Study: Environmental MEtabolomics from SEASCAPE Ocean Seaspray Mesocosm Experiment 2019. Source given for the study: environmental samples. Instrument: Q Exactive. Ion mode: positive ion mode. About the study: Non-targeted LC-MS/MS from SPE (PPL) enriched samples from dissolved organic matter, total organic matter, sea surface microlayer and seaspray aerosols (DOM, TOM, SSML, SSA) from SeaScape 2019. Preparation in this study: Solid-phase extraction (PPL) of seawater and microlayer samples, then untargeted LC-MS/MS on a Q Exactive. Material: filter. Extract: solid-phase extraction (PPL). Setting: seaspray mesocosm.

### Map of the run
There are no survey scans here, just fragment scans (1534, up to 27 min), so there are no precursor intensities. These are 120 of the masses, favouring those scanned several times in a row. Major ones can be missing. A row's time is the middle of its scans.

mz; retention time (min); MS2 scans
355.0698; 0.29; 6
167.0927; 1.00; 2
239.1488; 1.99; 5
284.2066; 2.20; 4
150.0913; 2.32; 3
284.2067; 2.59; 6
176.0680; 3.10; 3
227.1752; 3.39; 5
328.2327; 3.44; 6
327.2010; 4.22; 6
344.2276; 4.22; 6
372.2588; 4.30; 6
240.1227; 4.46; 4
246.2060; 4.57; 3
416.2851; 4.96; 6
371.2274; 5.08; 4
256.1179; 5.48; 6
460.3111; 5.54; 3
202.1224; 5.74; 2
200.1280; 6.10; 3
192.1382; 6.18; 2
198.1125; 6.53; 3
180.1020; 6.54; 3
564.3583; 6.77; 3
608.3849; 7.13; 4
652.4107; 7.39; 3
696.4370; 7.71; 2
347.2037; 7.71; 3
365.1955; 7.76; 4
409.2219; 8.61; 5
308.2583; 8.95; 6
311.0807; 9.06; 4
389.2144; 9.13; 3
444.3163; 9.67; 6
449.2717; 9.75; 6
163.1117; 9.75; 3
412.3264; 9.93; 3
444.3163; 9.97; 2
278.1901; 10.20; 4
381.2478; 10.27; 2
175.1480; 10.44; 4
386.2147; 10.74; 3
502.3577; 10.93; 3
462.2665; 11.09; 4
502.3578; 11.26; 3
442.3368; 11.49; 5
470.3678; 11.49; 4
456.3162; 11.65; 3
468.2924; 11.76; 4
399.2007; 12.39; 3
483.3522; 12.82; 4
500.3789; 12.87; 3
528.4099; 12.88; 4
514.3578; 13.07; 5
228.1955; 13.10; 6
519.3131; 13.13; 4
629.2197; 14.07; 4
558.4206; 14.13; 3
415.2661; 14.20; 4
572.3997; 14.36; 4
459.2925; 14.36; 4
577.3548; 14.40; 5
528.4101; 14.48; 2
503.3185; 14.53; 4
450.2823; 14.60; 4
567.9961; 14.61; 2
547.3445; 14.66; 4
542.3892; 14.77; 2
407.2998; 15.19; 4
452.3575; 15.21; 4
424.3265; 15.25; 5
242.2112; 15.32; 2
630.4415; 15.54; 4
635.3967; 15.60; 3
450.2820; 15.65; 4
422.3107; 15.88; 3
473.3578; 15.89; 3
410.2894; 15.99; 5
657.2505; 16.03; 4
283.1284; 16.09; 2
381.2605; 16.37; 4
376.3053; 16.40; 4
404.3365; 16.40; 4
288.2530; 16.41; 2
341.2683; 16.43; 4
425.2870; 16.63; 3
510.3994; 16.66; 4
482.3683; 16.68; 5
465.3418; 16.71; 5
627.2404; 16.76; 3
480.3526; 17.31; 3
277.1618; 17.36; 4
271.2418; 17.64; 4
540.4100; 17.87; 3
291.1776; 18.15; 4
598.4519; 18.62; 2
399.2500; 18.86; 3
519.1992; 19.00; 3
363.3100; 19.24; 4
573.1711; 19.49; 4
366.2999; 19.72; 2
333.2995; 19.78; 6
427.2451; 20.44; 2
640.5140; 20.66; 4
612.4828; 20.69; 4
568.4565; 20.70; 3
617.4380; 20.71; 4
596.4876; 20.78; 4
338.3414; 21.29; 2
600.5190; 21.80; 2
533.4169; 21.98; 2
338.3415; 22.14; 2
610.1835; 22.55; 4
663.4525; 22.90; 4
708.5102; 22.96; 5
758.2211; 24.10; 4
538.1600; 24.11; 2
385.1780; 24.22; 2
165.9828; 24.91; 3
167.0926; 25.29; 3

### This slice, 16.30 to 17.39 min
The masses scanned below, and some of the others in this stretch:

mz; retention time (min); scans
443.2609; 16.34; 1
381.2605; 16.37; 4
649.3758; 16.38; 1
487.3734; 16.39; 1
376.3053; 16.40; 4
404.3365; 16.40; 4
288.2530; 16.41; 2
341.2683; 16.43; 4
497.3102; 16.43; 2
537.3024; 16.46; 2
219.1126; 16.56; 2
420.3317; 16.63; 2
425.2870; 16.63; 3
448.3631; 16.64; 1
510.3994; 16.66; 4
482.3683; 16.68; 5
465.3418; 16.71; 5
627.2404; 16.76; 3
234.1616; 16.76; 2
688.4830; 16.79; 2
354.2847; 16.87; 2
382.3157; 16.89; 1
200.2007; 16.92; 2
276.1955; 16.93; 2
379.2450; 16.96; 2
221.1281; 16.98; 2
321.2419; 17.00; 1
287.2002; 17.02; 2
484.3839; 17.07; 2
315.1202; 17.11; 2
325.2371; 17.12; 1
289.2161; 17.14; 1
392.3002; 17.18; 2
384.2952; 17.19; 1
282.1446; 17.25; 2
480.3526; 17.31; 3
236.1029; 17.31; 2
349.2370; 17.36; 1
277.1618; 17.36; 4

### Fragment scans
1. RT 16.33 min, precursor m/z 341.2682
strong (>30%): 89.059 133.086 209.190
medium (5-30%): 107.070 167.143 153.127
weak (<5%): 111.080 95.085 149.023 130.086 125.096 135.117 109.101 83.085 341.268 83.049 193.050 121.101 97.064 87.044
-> Assigned ions: 209.190 C14H25O+, 107.070 C4H11O3+. Composition C20H37O4+; not identified further.

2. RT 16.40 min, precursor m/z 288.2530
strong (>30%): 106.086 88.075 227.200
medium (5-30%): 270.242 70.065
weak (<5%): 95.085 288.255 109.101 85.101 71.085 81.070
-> Peaks explained: 227.200 C14H27O2+, 106.086 C4H12NO2+, 88.075 C4H10NO+. Level 2: Lauryl diethanolamide | C16H33NO3 | [M+H]+ | CCCCCCCCCCCC(=O)N(CCO)CCO Chain, branch and double-bond positions are not determined. Class: Lipids and lipid-like molecules > Fatty Acyls.

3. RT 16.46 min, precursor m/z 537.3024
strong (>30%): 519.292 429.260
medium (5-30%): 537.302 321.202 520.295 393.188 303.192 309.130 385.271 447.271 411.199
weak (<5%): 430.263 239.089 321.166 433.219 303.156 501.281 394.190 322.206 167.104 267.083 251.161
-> Fragments: 519.292 C27H44NaO8+, 429.260 C24H38NaO5+, 393.188 C19H30NaO7+, 321.202 C17H30NaO4+. Ion C27H46NaO9+, likely [M+Na]+ of C27H46O9; structure open.

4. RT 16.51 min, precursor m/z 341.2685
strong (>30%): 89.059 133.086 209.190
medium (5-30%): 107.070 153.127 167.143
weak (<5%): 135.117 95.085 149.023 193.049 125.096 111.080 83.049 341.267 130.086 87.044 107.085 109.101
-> Composition C20H37O4+; not identified further.

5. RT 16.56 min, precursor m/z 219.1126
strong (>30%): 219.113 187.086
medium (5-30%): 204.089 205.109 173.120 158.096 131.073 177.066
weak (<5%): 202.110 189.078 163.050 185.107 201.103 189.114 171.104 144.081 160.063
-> Fragment formulas: 187.086 C11H11N2O+, 177.066 C9H9N2O2+, 158.096 C11H12N+. Ion C12H15N2O2+, likely [M+H]+ of C12H14N2O2; structure open.
Chance of each structure for C12H14N2O2 [M+H]+:
2,2,4-trimethyl-6-nitro-1H-quinoline, CC1=CC(C)(C)Nc2ccc([N+](=O)[O-])cc21, p=0.31
2,2,4-trimethyl-7-nitro-1H-quinoline, CC1=CC(C)(C)Nc2cc([N+](=O)[O-])ccc21, p=0.21
1,3,3-trimethyl-2-methylidene-5-nitroindole, C=C1N(C)c2ccc([N+](=O)[O-])cc2C1(C)C, p=0.06
none of these, p=0.42

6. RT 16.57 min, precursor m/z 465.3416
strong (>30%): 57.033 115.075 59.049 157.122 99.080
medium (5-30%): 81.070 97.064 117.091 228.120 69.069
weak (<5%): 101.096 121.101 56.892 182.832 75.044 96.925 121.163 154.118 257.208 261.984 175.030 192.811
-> Assigned ions: 157.122 C9H17O2+, 115.075 C6H11O2+, 99.080 C6H11O+, 81.070 C6H9+, 59.049 C3H7O+, 57.033 C3H5O+. Composition C24H49O8+; not identified further. Class: Organooxygen compounds.

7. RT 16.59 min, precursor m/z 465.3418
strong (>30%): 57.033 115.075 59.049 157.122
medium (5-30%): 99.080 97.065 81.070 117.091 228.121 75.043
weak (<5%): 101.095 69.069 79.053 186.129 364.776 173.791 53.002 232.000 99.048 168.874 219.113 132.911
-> Peaks explained: 115.075 C6H11O2+, 57.033 C3H5O+. Composition C24H49O8+; not identified further. Class: Organooxygen compounds.

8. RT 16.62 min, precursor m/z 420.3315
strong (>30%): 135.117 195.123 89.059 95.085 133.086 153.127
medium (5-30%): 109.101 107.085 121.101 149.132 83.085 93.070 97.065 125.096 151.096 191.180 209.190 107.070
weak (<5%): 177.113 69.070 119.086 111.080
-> Assigned product ions: 195.123 C8H19O5+, 153.127 C10H17O+, 135.117 C10H15+, 95.085 C7H11+. Ion C22H46NO6+, likely [M+NH4]+ of C22H42O6; structure open.

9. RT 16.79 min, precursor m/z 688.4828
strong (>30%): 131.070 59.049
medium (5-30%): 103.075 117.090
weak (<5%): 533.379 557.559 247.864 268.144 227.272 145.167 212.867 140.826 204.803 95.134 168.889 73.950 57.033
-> Assigned product ions: 131.070 C6H11O3+, 117.090 C6H13O2+, 103.075 C5H11O2+, 59.049 C3H7O+. Ion C33H70NO13+, likely [M+NH4]+ of C33H66O13; structure open. Class: Organooxygen compounds.
Chance of each structure for C33H66O13 [M+NH4]+:
CC(O)COC(C)COC(C)COC(C)COC(C)COC(C)COC(C)COC(C)COC(C)COC(C)COC(C)C(=O)O (in silico), p=0.10
CC(O)COC(C)COC(C)COC(C)COC(C)COC(C)COC(C)COC(C)COC(C)COC(C)COCCC(=O)O, p=0.08
none of these, p=0.82

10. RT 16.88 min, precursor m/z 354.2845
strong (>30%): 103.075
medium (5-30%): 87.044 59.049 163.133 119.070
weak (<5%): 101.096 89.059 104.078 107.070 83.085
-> Fragments: 163.133 C8H19O3+, 119.070 C5H11O3+, 103.075 C5H11O2+, 101.096 C6H13O+, 87.044 C4H7O2+, 59.049 C3H7O+. Ion C17H40NO6+, likely [M+NH4]+ of C17H36O6; structure open. Class: Organooxygen compounds.
Chance of each structure for C17H36O6 [M+NH4]+:
CCCCOCCOCCOCOCCOCCOCCCC, p=0.42
none of these, p=0.58

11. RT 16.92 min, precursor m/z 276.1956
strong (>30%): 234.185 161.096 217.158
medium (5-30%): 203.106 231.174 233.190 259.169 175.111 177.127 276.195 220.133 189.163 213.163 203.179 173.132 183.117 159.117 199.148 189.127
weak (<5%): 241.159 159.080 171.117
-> Fragments: 234.185 C15H24NO+, 217.158 C15H21O+, 203.106 C13H15O2+, 161.096 C11H13O+. Composition C17H26NO2+; not identified further.

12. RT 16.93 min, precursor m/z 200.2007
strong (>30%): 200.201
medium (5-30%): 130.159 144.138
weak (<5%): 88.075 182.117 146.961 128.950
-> Peaks explained: 144.138 C8H18NO+, 130.159 C8H20N+, 88.075 C4H10NO+. Ion C12H26NO+, likely [M+H]+ of C12H25NO; structure open.
Chance of each structure for C12H25NO [M+H]+:
N,N-dibutylbutanamide, CCCCN(CCCC)C(=O)CCC, p=0.28
N,N-dibutyl-2-methylpropanamide, CCCCN(CCCC)C(=O)C(C)C, p=0.14
none of these, p=0.58

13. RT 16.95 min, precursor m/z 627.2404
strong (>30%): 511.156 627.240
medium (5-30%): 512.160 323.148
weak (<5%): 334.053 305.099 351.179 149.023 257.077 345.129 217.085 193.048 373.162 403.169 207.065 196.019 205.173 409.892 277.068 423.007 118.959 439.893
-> Fragment formulas: 511.156 C25H28NaO10+, 323.148 C17H23O6+. Ion C31H40NaO12+, likely [M+Na]+ of C31H40O12; structure open. Class: Benzene and substituted derivatives.

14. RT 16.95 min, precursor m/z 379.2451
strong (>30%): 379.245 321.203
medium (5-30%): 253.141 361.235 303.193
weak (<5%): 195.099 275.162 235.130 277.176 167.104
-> Fragments: 361.235 C20H34NaO4+, 321.203 C17H30NaO4+, 253.141 C12H22NaO4+. Ion C20H36NaO5+, likely [M+Na]+ of C20H36O5; structure open.

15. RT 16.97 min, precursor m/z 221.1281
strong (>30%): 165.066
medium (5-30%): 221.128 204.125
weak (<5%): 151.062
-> Composition C12H17N2O2+; not identified further.
Chance of each structure for C12H16N2O2 [M+H]+:
2,2,4-trimethyl-6-nitro-3,4-dihydro-1H-quinoline, CC1CC(C)(C)Nc2ccc([N+](=O)[O-])cc21, p=0.13
none of these, p=0.87

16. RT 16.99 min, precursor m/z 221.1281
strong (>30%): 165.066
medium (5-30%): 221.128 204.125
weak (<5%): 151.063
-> Composition C12H17N2O2+; not identified further.
Chance of each structure for C12H16N2O2 [M+H]+:
2,2,4-trimethyl-6-nitro-3,4-dihydro-1H-quinoline, CC1CC(C)(C)Nc2ccc([N+](=O)[O-])cc21, p=0.13
none of these, p=0.87

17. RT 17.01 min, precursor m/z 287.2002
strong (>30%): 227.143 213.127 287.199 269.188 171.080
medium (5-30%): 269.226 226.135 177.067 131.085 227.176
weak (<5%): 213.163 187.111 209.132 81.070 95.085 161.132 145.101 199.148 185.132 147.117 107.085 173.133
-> Fragments: 227.143 C16H19O+, 213.127 C15H17O+, 171.080 C12H11O+, 131.085 C10H11+. Ion C19H27O2+, likely [M+H]+ of C19H26O2; structure open. Class: Prenol lipids.
Chance of each structure for C19H26O2 [M+H]+:
19-Nor-4-hydroxyabieta-8,11,13-trien-7-one, CC(C)c1ccc2c(c1)C(=O)CC1C(C)(O)CCCC21C, p=0.40
1,12-dihydroxy-20-norabieta-5(10),8,11,13-tetraene, CC(C)c1cc2c(cc1O)C1=C(CC2)C(C)(C)CCC1O, p=0.10
COc1cc2c(cc1C(C)C)C=C1C(C)(O)CCCC12C, p=0.06
none of these, p=0.44

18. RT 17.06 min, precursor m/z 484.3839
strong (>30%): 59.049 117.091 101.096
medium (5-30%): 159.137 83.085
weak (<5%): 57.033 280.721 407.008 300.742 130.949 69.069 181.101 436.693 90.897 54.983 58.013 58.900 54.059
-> Assigned product ions: 117.091 C6H13O2+, 101.096 C6H13O+, 59.049 C3H7O+. Ion C24H54NO8+, likely [M+NH4]+ of C24H50O8; structure open. Class: Organooxygen compounds.
Chance of each structure for C24H50O8 [M+NH4]+:
CCCOC(C)COC(C)COC(C)COC(C)COC(C)COC(C)COC(C)CO, p=0.33
CC(O)COC(C)COC(C)COC(C)COC(C)COC(C)COC(C)COC(C)C (in silico), p=0.13
none of these, p=0.54

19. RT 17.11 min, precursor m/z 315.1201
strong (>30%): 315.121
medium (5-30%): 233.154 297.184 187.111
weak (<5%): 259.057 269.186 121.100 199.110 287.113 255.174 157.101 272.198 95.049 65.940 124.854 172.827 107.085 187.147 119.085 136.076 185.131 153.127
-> Best ion formula, uncertain: C16H20NaO5+. This scan alone may not settle the call.

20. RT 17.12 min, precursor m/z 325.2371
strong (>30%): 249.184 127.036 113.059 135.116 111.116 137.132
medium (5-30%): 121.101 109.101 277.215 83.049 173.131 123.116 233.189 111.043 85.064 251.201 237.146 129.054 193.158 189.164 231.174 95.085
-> Fragment formulas: 249.184 C16H25O2+, 135.116 C10H15+, 113.059 C6H9O2+, 111.116 C8H15+. Composition C19H33O4+; not identified further.

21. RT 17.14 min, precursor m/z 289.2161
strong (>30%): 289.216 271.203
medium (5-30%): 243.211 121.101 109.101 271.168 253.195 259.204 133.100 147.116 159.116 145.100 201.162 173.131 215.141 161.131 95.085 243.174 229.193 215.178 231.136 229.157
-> Peaks explained: 243.211 C18H27+, 121.101 C9H13+. Composition C19H29O2+; not identified further.

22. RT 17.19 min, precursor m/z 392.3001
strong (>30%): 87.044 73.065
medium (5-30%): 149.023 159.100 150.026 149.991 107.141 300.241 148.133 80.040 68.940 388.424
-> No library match. Formula candidates: C20H42NO6+, score 0.78. Under C20H42NO6+: fragment formulas: 159.100 C8H15O3+, 87.044 C4H7O2+, 73.065 C4H9O+.

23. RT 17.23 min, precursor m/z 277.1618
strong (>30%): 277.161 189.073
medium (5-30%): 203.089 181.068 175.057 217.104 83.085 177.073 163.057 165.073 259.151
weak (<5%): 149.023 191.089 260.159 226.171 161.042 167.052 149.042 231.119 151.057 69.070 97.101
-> Assigned product ions: 203.089 C13H15S+, 189.073 C12H13S+, 181.068 C10H13OS+. Composition C17H25OS+; not identified further.

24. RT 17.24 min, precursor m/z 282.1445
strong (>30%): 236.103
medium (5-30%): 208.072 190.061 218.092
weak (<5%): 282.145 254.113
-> Fragment formulas: 236.103 C11H14N3O3+, 208.072 C9H10N3O3+. Tentatively CCOC(=O)C(=CNc1cc(C)nn1C)C(=O)OCC (C13H19N3O4, [M+H]+).
Chance of each structure for C13H19N3O4 [M+H]+:
CCOC(=O)C(=CNc1cc(C)nn1C)C(=O)OCC, p=0.52
CCOC(=O)C(=CNc1ccnn1CC)C(=O)OCC, p=0.06
CCOC(=O)Nc1cc(NC(=O)OCC)c(C)nc1C, p=0.05
none of these, p=0.37

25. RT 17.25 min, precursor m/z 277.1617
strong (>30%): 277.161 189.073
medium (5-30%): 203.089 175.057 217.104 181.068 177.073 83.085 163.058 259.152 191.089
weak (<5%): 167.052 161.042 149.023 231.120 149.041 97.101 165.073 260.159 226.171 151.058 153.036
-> Assigned ions: 203.089 C13H15S+, 189.073 C12H13S+, 175.057 C11H11S+. Composition C17H25OS+; not identified further.

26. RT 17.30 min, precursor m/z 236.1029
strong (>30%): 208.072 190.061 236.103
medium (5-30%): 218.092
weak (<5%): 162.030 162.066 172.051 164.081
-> Fragments: 218.092 C11H12N3O2+, 208.072 C9H10N3O3+, 190.061 C9H8N3O2+. Composition C11H14N3O3+; not identified further.

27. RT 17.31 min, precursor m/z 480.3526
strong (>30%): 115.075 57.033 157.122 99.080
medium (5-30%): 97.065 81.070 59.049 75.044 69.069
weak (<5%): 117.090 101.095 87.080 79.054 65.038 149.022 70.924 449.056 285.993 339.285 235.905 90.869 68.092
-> Fragment formulas: 115.075 C6H11O2+, 57.033 C3H5O+. Ion C24H50NO8+, likely [M+NH4]+ of C24H46O8; structure open.

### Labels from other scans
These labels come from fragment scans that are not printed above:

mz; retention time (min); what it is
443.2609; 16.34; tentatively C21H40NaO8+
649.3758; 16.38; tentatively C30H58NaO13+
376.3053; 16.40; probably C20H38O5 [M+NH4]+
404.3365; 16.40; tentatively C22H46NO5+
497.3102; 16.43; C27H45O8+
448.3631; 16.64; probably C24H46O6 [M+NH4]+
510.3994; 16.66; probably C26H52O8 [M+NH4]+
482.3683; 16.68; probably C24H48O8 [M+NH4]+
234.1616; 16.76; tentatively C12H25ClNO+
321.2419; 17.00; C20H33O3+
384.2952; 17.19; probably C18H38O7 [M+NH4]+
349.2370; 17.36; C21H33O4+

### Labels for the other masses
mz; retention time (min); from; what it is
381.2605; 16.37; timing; probably [M+Na]+ of the molecule that gives 376.3053 (C20H38O5)
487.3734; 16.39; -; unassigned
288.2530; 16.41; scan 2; putatively Lauryl diethanolamide or an isomer, C16H33NO3 [M+H]+, usually a lab contaminant
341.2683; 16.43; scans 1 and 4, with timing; probably [M+H-H2O]+ of the molecule that gives 376.3053 (C20H38O5)
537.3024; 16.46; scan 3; probably C27H46O9 [M+Na]+
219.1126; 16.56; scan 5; probably C12H14N2O2 [M+H]+
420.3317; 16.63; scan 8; probably C22H42O6 [M+NH4]+
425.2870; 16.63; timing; probably [M+Na]+ of the molecule that gives 420.3317 (C22H42O6)
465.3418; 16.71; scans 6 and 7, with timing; probably [M+H]+ of the molecule that gives 482.3683 (C24H48O8)
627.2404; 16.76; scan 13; probably C31H40O12 [M+Na]+
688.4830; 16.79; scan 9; probably C33H66O13 [M+NH4]+
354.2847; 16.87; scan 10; probably C17H36O6 [M+NH4]+
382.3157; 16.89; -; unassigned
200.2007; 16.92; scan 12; probably C12H25NO [M+H]+
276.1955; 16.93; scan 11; C17H26NO2+
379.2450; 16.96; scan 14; probably C20H36O5 [M+Na]+
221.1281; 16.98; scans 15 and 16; C12H17N2O2+
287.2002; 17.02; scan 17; probably C19H26O2 [M+H]+
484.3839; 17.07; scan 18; probably C24H50O8 [M+NH4]+
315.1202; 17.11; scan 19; tentatively C16H20NaO5+
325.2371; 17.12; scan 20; C19H33O4+
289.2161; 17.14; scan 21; probably C19H29O2+
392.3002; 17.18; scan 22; unassigned
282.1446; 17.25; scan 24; tentatively CCOC(=O)C(=CNc1cc(C)nn1C)C(=O)OCC, C13H19N3O4 [M+H]+
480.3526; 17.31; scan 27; probably C24H46O8 [M+NH4]+
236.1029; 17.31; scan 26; C11H14N3O3+
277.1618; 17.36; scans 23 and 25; C17H25OS+

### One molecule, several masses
- At 16.40 min, 3 masses probably come from one molecule, C20H38O5: 376.3053 [M+NH4]+, 381.2605 [M+Na]+ and 341.2683 [M+H-H2O]+.
- At 16.63 min, 2 masses probably come from one molecule, C22H42O6: 420.3317 [M+NH4]+ and 425.2870 [M+Na]+.
- At 16.68 min, 2 masses probably come from one molecule, C24H48O8: 482.3683 [M+NH4]+ and 465.3418 [M+H]+.